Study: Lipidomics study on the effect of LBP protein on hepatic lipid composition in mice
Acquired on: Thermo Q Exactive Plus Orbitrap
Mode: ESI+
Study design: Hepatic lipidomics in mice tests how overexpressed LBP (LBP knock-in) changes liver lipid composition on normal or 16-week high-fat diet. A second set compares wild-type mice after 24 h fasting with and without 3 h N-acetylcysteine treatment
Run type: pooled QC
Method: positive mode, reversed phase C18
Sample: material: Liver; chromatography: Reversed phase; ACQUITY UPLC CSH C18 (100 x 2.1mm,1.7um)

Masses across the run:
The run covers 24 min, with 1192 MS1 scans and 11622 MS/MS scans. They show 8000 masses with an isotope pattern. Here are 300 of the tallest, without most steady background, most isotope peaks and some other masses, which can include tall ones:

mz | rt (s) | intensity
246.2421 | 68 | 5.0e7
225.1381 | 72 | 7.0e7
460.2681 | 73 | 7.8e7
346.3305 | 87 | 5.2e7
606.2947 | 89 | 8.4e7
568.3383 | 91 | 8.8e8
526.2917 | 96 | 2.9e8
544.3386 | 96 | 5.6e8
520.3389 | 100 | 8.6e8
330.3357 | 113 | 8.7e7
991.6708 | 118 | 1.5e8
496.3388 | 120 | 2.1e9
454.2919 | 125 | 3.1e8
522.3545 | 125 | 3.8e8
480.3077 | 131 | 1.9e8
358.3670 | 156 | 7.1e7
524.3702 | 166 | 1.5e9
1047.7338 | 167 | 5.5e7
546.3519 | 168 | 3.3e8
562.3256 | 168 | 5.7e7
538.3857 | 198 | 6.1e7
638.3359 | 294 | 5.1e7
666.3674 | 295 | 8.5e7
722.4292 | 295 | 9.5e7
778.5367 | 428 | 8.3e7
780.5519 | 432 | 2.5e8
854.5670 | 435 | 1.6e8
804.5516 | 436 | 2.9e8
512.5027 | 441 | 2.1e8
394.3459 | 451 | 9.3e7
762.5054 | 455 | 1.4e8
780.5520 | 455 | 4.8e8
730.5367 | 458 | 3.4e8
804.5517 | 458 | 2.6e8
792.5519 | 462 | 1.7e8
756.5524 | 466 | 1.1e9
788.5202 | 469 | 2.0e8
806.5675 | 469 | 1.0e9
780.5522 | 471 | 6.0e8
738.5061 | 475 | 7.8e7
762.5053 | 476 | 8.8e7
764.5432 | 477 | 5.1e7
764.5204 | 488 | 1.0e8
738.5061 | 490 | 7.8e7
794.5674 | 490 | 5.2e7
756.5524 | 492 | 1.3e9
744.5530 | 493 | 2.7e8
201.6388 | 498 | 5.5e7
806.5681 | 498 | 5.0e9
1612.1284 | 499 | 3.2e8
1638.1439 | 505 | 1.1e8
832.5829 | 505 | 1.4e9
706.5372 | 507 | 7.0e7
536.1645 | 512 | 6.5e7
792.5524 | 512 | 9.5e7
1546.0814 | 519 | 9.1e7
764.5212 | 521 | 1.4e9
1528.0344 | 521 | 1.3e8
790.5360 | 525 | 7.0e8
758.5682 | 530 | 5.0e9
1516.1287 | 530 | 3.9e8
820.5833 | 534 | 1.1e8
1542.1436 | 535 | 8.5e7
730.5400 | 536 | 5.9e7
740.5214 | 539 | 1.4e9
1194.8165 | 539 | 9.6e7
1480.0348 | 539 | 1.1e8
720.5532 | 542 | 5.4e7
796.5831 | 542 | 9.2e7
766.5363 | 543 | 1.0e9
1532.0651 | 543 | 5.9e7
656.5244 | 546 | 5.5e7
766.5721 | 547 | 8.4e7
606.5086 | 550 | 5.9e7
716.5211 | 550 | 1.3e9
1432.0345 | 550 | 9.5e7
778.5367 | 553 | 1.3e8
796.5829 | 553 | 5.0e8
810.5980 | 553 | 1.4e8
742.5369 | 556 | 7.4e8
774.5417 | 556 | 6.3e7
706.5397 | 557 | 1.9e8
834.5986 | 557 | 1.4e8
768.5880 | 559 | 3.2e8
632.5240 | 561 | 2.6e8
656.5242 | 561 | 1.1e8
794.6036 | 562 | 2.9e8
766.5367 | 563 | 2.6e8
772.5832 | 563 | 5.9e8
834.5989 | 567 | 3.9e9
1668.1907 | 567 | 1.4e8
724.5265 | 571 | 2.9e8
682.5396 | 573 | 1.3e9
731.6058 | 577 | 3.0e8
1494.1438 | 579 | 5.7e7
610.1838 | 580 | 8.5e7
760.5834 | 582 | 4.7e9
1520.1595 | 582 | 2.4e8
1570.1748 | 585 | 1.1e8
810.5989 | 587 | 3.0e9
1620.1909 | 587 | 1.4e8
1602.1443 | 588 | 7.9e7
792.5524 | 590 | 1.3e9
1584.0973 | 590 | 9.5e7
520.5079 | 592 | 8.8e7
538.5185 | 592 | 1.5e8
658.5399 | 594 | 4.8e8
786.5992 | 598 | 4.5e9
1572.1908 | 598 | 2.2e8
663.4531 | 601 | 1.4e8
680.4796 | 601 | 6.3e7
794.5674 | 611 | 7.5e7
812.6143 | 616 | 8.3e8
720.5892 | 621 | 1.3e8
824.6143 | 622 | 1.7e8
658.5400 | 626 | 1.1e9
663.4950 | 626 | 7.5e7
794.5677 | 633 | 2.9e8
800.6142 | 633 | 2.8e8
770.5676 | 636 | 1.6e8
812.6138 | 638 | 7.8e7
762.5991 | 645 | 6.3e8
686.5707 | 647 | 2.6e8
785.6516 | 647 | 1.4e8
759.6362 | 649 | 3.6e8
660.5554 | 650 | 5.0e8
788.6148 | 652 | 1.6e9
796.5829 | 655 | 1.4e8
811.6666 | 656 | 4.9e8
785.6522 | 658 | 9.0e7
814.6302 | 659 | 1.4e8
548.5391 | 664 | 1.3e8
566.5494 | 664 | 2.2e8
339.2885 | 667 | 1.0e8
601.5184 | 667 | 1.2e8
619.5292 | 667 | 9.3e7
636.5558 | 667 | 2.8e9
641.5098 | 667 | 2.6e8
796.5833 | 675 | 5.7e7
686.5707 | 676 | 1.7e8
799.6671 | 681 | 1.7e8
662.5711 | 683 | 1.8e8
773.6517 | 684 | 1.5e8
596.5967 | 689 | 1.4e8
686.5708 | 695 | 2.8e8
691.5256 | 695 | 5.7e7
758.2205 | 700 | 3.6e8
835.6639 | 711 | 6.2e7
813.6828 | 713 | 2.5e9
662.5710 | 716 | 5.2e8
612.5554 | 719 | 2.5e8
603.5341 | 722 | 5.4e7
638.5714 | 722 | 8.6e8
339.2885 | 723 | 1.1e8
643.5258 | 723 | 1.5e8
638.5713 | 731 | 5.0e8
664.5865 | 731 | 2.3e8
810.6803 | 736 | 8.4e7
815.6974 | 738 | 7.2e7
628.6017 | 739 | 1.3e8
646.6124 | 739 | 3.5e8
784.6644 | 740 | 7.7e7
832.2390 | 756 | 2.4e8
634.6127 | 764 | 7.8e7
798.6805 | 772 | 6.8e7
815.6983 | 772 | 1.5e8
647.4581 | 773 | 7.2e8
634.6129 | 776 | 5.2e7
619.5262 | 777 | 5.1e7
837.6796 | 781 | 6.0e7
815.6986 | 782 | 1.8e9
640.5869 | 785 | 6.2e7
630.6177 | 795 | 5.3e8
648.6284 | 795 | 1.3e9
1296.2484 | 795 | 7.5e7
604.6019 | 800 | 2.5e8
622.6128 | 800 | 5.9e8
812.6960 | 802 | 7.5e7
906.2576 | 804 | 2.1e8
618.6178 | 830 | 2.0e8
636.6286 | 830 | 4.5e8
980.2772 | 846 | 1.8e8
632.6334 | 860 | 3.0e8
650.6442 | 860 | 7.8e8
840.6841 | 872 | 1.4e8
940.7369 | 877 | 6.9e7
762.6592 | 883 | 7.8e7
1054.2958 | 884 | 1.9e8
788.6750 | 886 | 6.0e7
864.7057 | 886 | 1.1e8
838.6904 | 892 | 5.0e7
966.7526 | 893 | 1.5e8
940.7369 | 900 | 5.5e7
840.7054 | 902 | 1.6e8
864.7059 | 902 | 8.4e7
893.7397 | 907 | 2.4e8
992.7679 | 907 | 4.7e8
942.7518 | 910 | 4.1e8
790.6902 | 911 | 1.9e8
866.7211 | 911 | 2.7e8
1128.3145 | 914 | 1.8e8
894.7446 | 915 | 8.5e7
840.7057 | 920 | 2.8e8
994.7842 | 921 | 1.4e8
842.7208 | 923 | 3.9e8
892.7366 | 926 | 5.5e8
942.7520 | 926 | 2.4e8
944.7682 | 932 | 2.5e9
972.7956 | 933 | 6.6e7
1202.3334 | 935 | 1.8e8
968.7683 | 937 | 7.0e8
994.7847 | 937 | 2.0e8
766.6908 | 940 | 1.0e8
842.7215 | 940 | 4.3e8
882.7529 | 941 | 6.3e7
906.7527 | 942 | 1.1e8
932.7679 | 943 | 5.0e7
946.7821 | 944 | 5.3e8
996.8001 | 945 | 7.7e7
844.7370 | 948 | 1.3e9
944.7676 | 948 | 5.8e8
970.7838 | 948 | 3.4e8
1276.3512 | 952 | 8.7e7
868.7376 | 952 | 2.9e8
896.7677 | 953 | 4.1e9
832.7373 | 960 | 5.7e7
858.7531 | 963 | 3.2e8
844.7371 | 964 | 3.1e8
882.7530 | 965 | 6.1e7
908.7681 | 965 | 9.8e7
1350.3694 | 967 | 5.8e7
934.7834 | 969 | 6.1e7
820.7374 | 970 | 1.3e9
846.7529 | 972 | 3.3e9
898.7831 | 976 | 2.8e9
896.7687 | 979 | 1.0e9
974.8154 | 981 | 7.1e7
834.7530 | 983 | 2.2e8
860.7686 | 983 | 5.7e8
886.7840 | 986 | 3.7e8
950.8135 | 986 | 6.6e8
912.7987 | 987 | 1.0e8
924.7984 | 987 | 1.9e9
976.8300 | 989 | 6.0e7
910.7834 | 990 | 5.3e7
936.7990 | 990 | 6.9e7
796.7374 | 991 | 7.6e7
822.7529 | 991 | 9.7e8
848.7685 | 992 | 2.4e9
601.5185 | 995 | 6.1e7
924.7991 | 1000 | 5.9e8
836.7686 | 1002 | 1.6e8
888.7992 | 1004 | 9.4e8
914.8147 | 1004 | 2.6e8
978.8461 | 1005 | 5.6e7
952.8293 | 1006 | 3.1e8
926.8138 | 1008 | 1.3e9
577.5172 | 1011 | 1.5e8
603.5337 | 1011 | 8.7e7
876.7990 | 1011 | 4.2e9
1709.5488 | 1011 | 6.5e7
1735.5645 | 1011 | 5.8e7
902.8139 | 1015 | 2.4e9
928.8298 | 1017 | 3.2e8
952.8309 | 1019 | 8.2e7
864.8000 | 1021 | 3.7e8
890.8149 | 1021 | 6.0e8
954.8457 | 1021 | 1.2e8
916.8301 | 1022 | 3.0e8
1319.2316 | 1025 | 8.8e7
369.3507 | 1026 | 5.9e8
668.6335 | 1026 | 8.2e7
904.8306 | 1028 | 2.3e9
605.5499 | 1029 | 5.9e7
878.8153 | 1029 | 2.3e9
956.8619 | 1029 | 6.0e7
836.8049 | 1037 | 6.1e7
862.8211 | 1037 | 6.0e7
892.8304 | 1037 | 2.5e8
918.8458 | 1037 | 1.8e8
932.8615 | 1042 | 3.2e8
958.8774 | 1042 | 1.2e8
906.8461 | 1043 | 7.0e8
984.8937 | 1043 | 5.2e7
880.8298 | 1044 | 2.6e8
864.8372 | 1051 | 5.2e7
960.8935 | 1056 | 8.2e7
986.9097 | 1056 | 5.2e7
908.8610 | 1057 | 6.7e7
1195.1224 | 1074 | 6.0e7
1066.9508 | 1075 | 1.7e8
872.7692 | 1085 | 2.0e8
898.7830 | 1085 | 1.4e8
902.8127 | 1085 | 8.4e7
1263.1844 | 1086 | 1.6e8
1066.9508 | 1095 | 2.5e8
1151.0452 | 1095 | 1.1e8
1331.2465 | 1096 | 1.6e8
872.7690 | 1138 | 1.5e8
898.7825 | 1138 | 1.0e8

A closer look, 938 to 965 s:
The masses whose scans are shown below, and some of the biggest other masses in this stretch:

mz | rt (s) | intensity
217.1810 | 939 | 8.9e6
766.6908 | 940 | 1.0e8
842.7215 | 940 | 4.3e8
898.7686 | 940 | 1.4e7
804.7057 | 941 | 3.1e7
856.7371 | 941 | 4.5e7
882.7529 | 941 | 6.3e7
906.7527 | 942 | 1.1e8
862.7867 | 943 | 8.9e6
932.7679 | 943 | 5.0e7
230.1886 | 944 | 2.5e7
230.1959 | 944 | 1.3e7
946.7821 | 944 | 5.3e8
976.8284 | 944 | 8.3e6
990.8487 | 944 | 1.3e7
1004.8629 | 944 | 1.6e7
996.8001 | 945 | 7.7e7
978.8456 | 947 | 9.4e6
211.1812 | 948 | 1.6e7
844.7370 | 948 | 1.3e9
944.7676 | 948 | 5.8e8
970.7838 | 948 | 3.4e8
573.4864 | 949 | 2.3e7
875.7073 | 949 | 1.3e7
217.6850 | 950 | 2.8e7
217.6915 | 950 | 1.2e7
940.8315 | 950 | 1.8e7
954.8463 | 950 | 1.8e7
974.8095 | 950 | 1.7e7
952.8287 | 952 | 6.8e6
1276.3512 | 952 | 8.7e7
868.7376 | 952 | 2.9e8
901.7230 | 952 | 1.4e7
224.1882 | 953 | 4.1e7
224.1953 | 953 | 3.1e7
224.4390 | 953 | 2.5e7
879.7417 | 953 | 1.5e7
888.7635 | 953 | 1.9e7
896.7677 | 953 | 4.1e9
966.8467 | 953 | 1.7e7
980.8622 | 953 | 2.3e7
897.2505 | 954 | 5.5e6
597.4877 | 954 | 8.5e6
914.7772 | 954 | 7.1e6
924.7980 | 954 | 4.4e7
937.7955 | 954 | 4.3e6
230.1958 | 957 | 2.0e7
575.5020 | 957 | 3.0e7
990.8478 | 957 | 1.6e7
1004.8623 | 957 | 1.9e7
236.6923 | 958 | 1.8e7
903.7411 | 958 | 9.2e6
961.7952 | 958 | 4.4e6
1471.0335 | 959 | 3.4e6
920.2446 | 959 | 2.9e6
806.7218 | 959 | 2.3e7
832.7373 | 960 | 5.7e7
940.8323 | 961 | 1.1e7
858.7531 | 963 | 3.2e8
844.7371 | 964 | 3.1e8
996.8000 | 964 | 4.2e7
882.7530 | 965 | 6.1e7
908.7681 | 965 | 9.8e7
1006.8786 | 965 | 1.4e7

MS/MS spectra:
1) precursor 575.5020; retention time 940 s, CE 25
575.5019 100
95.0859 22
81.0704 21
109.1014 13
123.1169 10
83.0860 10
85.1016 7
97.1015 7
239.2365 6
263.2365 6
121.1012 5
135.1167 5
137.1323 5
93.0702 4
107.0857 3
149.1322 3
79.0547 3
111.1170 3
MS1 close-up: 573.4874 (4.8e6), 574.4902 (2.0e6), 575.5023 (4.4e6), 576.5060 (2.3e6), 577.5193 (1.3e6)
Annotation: Best ion formula, uncertain: C37H67O4+. This spectrum alone may not be enough to confirm it. (p = 0.65).
Assigned peaks: 79.0547 C6H7+; 81.0704 C6H9+; 83.0860 C6H11+; 85.1016 C6H13+; 93.0702 C7H9+; 95.0859 C7H11+; 97.1015 C7H13+; 107.0857 C8H11+; 109.1014 C8H13+; 111.1170 C8H15+; 121.1012 C9H13+; 123.1169 C9H15+; 135.1167 C10H15+; 137.1323 C10H17+; 149.1322 C11H17+; 239.2365 C16H31O+; 263.2365 C18H31O+; 575.5019 C37H67O4+ precursor

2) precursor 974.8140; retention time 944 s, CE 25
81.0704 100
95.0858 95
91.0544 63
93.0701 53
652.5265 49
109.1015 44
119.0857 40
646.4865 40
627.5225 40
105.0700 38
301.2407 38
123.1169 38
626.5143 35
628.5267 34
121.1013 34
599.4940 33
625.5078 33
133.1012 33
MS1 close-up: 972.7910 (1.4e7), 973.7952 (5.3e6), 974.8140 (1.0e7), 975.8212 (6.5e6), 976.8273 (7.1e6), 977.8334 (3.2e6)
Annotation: Ion formula C63H108NO6+; adduct and structure open. (p = 0.99). Class: Glycerolipids.
Assigned peaks: 81.0704 C6H9+; 91.0544 C7H7+; 93.0701 C7H9+; 95.0858 C7H11+; 105.0700 C8H9+; 109.1015 C8H13+; 119.0857 C9H11+; 121.1013 C9H13+; 123.1169 C9H15+; 133.1012 C10H13+; 301.2407 C20H31NO+•; 599.4940 C38H65NO4+•; 625.5078 C40H67NO4+•; 626.5143 C40H68NO4+; 627.5225 C40H69NO4+•; 646.4865 C42H64NO4+

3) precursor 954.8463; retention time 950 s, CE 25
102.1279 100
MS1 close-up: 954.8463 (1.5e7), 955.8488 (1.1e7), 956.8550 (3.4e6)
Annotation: Ion formula C61H112NO6+; adduct and structure open. (p = 0.93) Class: Glycerolipids.

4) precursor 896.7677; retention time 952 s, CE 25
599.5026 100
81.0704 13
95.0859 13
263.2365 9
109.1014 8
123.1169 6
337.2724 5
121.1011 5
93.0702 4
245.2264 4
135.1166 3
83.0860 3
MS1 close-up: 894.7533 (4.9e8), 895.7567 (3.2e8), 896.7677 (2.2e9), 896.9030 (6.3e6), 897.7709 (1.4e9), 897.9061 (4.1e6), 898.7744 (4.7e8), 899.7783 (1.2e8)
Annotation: Lipid: TG 54:6 (C57H98O6, [M+NH4]+). Only the total of carbons and double bonds is known.
Assigned peaks: 81.0704 C6H9+; 95.0859 C7H11+; 109.1014 C8H13+; 121.1011 C9H13+; 123.1169 C9H15+; 263.2365 C18H31O+; 599.5026 C39H67O4+

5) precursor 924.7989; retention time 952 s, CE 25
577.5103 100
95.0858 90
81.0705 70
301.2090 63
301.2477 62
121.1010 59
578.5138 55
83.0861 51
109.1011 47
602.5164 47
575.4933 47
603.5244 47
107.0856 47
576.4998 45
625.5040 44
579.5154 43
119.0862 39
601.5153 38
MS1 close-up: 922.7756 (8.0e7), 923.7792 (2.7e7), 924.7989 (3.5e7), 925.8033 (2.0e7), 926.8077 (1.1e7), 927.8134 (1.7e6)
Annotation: Ion formula C59H106NO6+; adduct and structure open. (p = 0.92). Class: Glycerolipids.
Assigned peaks: 81.0705 C6H9+; 83.0861 C6H11+; 95.0858 C7H11+; 107.0856 C8H11+; 109.1011 C8H13+; 119.0862 C9H11+; 121.1010 C9H13+; 575.4933 C36H65NO4+•; 576.4998 C36H66NO4+; 577.5103 C36H67NO4+•; 578.5138 C36H68NO4+; 579.5154 C40H67O2+; 602.5164 C38H68NO4+; 603.5244 C38H69NO4+•

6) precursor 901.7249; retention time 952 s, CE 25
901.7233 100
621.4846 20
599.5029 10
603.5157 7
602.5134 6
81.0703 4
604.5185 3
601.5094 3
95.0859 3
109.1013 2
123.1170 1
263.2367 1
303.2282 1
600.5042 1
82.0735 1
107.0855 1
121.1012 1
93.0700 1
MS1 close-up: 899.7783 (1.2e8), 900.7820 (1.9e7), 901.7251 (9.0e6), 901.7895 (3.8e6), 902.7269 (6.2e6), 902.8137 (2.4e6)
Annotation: Appears at about the same time as scan 4, and together they fit one molecule, C57H98O6, as [M+NH4]+ there and [M+Na]+ here. That would make the ion C57H98NaO6+.
Assigned peaks: 81.0703 C6H9+; 93.0700 C7H9+; 95.0859 C7H11+; 107.0855 C8H11+; 109.1013 C8H13+; 121.1012 C9H13+; 123.1170 C9H15+; 263.2367 C18H31O+; 603.5157 C42H67O2+; 604.5185 C40H69NaO2+•; 621.4846 C39H66NaO4+; 901.7233 C57H98NaO6+ precursor

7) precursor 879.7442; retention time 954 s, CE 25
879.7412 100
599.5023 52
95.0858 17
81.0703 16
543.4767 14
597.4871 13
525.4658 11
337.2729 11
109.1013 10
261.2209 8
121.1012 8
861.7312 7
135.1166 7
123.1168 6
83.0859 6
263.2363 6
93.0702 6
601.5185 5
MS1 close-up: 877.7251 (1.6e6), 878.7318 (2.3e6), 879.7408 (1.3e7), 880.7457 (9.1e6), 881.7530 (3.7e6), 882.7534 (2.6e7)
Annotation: Appears at about the same time as scan 4, and the two masses fit one molecule, C57H98O6, as [M+NH4]+ there and [M+H]+ here. The ion is then C57H99O6+.
Assigned peaks: 81.0703 C6H9+; 83.0859 C6H11+; 93.0702 C7H9+; 95.0858 C7H11+; 109.1013 C8H13+; 121.1012 C9H13+; 123.1168 C9H15+; 135.1166 C10H15+; 261.2209 C18H29O+; 263.2363 C18H31O+; 337.2729 C21H37O3+; 525.4658 C36H61O2+; 543.4767 C36H63O3+; 597.4871 C39H65O4+; 599.5023 C39H67O4+; 601.5185 C39H69O4+; 861.7312 C57H97O5+ (loss of H2O); 879.7412 C57H99O6+ precursor

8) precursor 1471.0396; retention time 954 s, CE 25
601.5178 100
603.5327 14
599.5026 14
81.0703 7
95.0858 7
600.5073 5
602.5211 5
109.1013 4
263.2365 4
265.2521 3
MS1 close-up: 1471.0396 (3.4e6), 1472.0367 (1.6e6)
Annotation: Ion formula C81H150NO17P2+; adduct and structure open. Much of the strong signal is not assigned to this ion.

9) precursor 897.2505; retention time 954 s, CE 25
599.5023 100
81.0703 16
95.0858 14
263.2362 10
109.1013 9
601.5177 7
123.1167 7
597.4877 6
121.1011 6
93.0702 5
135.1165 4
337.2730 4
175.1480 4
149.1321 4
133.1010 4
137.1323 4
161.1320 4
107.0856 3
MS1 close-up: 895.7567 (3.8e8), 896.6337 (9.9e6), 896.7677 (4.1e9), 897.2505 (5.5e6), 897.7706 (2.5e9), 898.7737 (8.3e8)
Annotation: Small ions: 123.1167 C9H15+, 121.1011 C9H13+, 109.1013 C8H13+, 95.0858 C7H11+, 93.0702 C7H9+, 81.0703 C6H9+. The spectrum may be mixed.

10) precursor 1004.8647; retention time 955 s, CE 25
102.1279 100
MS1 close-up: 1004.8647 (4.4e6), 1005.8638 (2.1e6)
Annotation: Best ion formula, uncertain: C65H114NO6+. A better scan would help confirm this. (p = 0.79)

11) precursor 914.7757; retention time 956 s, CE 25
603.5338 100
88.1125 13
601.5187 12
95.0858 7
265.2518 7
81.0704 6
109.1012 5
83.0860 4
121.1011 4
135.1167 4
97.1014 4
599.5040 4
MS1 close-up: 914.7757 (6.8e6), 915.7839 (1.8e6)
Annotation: Best ion formula, uncertain: C57H104NO7+.
Assigned peaks: 81.0704 C6H9+; 83.0860 C6H11+; 95.0858 C7H11+; 109.1012 C8H13+; 121.1011 C9H13+; 135.1167 C10H15+; 601.5187 C39H69O4+; 603.5338 C39H71O4+

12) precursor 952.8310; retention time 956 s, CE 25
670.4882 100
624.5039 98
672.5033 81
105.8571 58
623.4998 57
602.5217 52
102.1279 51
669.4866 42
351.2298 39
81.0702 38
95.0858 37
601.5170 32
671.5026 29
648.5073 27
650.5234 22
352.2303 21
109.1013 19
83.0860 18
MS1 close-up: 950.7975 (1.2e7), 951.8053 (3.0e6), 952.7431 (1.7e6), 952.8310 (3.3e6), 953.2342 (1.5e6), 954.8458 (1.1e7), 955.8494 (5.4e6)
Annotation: Best ion formula, uncertain: C61H110NO6+. A better scan would help confirm this.

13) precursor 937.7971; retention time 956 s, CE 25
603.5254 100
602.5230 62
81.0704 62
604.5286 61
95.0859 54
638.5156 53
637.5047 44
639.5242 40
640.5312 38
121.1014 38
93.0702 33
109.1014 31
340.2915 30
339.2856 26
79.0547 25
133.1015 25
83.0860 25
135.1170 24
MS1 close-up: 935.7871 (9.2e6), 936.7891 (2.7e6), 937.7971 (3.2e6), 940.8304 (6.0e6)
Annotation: Ion formula C59H105N2O6+; adduct and structure open. This ion alone may not settle the call. (p = 0.97).
Assigned peaks: 79.0547 C6H7+; 81.0704 C6H9+; 83.0860 C6H11+; 93.0702 C7H9+; 95.0859 C7H11+; 109.1014 C8H13+; 121.1014 C9H13+; 133.1015 C10H13+; 135.1170 C10H15+; 603.5254 C41H67N2O+; 604.5286 C38H70NO4+; 637.5047 C41H67NO4+•; 638.5156 C41H68NO4+; 639.5242 C41H69NO4+•; 640.5312 C41H70NO4+

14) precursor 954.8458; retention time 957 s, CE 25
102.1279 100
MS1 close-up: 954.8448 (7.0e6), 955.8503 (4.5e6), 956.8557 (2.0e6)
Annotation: Best ion formula, uncertain: C61H112NO6+. (p = 0.72) Class: Glycerolipids.

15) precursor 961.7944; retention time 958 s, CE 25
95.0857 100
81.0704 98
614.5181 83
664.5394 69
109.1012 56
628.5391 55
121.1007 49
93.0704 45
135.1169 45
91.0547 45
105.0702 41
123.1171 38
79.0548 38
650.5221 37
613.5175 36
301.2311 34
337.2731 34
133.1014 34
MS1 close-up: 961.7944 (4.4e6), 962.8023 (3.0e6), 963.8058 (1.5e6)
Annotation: Ion formula C61H105N2O6+; adduct and structure open. This ion alone may not settle the call. (p = 0.96).
Assigned peaks: 79.0548 C6H7+; 81.0704 C6H9+; 91.0547 C7H7+; 93.0704 C7H9+; 95.0857 C7H11+; 105.0702 C8H9+; 109.1012 C8H13+; 121.1007 C9H13+; 123.1171 C9H15+; 133.1014 C10H13+; 135.1169 C10H15+; 337.2731 C21H37O3+; 650.5221 C38H70N2O6+•; 664.5394 C39H72N2O6+•

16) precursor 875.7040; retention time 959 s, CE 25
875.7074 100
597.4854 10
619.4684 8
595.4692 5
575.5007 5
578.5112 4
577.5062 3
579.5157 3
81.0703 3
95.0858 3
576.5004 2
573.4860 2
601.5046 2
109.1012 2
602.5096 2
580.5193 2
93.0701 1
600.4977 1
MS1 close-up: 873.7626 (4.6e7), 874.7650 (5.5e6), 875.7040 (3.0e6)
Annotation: Small ions: 109.1012 C8H13+, 95.0858 C7H11+, 93.0701 C7H9+, 81.0703 C6H9+.

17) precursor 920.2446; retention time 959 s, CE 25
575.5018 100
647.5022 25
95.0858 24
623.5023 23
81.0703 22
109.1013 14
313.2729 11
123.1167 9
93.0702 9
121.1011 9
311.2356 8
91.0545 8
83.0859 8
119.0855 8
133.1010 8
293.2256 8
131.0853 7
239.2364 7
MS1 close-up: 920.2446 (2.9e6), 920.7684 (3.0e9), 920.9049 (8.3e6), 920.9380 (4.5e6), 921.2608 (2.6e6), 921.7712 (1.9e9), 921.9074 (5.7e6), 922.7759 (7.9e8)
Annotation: Small ions: 133.1010 C10H13+, 131.0853 C10H11+, 123.1167 C9H15+, 121.1011 C9H13+, 119.0855 C9H11+, 109.1013 C8H13+, 95.0858 C7H11+, 93.0702 C7H9+, 91.0545 C7H7+, 83.0859 C6H11+, 81.0703 C6H9+.

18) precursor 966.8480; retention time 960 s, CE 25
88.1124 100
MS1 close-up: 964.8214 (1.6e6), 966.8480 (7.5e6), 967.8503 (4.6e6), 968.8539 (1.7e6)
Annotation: Best ion formula, uncertain: C62H112NO6+. (p = 0.81)

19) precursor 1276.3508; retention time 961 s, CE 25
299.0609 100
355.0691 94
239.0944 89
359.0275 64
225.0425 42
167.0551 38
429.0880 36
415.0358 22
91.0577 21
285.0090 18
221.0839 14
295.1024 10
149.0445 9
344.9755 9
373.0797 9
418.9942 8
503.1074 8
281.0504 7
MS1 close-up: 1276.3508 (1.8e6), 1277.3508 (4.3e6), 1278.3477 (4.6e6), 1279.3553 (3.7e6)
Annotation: Reads as siloxane background ion. (p = 0.95)

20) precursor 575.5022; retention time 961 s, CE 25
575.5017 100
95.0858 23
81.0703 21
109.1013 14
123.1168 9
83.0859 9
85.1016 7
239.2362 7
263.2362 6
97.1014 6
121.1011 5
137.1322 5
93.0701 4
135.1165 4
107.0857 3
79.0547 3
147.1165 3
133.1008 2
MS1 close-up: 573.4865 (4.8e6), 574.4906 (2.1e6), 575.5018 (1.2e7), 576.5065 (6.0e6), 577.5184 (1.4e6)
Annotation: Best ion formula, uncertain: C37H67O4+. This spectrum alone may not be enough to confirm it. (p = 0.68).
Assigned peaks: 79.0547 C6H7+; 81.0703 C6H9+; 83.0859 C6H11+; 85.1016 C6H13+; 93.0701 C7H9+; 95.0858 C7H11+; 97.1014 C7H13+; 107.0857 C8H11+; 109.1013 C8H13+; 121.1011 C9H13+; 123.1168 C9H15+; 133.1008 C10H13+; 135.1165 C10H15+; 137.1322 C10H17+; 147.1165 C11H15+; 263.2362 C18H31O+; 575.5017 C37H67O4+ precursor

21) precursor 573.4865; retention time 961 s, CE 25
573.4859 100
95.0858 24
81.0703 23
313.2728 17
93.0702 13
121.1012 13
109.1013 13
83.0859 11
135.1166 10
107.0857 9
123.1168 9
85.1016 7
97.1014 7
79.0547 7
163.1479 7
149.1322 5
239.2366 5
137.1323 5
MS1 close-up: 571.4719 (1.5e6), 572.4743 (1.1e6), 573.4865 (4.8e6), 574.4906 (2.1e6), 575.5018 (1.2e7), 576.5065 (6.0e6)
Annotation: Best ion formula, uncertain: C37H65O4+.
Assigned peaks: 79.0547 C6H7+; 81.0703 C6H9+; 83.0859 C6H11+; 85.1016 C6H13+; 93.0702 C7H9+; 95.0858 C7H11+; 97.1014 C7H13+; 107.0857 C8H11+; 109.1013 C8H13+; 121.1012 C9H13+; 123.1168 C9H15+; 135.1166 C10H15+; 137.1323 C10H17+; 149.1322 C11H17+; 163.1479 C12H19+; 239.2366 C16H31O+; 573.4859 C37H65O4+ precursor

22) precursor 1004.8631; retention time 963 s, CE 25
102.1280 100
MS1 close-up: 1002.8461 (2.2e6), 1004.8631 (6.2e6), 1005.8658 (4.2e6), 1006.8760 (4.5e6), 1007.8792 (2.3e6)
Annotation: Best ion formula, uncertain: C65H114NO6+. (p = 0.80) Class: Glycerolipids.

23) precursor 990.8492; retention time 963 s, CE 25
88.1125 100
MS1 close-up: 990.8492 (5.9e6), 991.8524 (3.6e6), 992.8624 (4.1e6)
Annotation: Best ion formula, uncertain: C64H112NO6+. (p = 0.82) Class: Glycerolipids. A better scan would help confirm this.

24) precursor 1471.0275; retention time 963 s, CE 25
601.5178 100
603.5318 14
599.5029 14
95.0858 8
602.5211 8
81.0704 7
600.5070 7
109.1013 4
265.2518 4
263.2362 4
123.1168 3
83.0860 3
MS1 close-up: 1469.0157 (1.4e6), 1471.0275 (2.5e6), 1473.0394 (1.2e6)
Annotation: Ion formula C81H150NO17P2+; adduct and structure open. Much of the strong signal is not assigned to this ion.

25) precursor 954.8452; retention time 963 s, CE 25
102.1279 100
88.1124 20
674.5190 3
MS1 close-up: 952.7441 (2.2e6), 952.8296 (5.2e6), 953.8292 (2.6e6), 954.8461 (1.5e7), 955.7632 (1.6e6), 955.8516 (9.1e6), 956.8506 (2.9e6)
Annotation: Best ion formula, uncertain: C61H112NO6+. (p = 0.77)

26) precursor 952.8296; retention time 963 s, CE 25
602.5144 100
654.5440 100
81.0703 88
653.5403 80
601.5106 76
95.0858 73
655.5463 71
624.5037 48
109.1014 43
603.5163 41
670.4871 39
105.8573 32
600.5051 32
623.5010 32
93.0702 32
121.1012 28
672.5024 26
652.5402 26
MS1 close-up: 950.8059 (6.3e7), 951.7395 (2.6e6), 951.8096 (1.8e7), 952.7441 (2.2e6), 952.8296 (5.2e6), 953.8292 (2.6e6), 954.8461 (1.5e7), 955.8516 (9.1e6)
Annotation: Ion formula C61H110NO6+; adduct and structure open. (p = 0.91). Class: Glycerolipids.
Assigned peaks: 81.0703 C6H9+; 93.0702 C7H9+; 95.0858 C7H11+; 109.1014 C8H13+; 121.1012 C9H13+; 602.5144 C38H68NO4+; 653.5403 C42H71NO4+•; 654.5440 C42H72NO4+

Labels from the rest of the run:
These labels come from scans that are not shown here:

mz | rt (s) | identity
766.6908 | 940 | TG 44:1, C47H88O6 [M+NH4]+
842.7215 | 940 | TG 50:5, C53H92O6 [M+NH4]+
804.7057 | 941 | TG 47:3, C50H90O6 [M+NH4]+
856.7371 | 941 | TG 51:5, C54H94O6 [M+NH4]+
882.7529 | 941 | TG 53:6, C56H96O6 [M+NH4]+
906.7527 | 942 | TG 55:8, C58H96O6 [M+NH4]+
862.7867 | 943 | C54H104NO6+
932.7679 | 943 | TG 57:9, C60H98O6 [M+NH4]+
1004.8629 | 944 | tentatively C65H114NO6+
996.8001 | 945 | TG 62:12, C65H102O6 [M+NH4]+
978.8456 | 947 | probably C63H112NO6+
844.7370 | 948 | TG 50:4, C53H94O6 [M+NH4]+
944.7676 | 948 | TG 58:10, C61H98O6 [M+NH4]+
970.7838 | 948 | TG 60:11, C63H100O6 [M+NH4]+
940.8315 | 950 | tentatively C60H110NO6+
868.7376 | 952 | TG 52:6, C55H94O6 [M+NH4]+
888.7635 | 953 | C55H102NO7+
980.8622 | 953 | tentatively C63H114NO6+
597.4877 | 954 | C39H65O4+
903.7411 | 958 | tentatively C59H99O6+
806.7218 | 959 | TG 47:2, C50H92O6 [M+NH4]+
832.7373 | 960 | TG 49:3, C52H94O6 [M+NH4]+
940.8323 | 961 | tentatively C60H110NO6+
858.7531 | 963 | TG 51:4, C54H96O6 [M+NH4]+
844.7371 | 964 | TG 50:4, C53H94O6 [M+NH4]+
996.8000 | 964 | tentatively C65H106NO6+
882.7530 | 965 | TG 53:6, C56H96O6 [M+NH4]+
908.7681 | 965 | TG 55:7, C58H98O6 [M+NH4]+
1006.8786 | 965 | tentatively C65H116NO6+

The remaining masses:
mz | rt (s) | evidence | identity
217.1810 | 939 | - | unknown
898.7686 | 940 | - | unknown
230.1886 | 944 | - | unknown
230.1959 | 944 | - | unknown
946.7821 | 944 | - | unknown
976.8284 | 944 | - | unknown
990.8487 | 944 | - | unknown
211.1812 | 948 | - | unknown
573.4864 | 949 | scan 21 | tentatively C37H65O4+
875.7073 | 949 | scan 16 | unknown
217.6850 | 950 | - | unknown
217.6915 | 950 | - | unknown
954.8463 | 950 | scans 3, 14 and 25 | C61H112NO6+
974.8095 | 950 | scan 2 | C63H108NO6+
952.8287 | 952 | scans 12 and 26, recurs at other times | tentatively C61H110NO6+ (perhaps background, or a peak's tail)
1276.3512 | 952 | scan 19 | probably a siloxane background ion
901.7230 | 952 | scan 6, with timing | probably [M+Na]+ of the molecule that gives 896.7677 (TG 54:6)
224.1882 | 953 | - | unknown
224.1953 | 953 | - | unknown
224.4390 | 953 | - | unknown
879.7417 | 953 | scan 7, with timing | probably [M+H]+ of the molecule that gives 896.7677 (TG 54:6)
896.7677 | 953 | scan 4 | TG 54:6, C57H98O6 [M+NH4]+
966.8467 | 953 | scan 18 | tentatively C62H112NO6+
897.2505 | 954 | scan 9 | unknown
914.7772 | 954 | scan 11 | tentatively C57H104NO7+
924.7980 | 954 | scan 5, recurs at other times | C59H106NO6+ (perhaps background, or a peak's tail)
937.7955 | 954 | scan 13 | probably C59H105N2O6+
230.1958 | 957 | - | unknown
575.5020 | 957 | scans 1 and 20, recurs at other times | tentatively C37H67O4+ (perhaps background, or a peak's tail)
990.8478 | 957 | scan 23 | tentatively C64H112NO6+
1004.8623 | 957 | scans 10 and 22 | tentatively C65H114NO6+
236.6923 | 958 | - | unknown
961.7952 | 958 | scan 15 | probably C61H105N2O6+
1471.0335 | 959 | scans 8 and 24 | probably C81H150NO17P2+ (the spectrum may be mixed)
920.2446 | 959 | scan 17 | unknown

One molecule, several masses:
- At 953 s, 3 masses probably come from one molecule, TG 54:6 (C57H98O6): 896.7677 [M+NH4]+, 879.7417 [M+H]+ and 901.7230 [M+Na]+.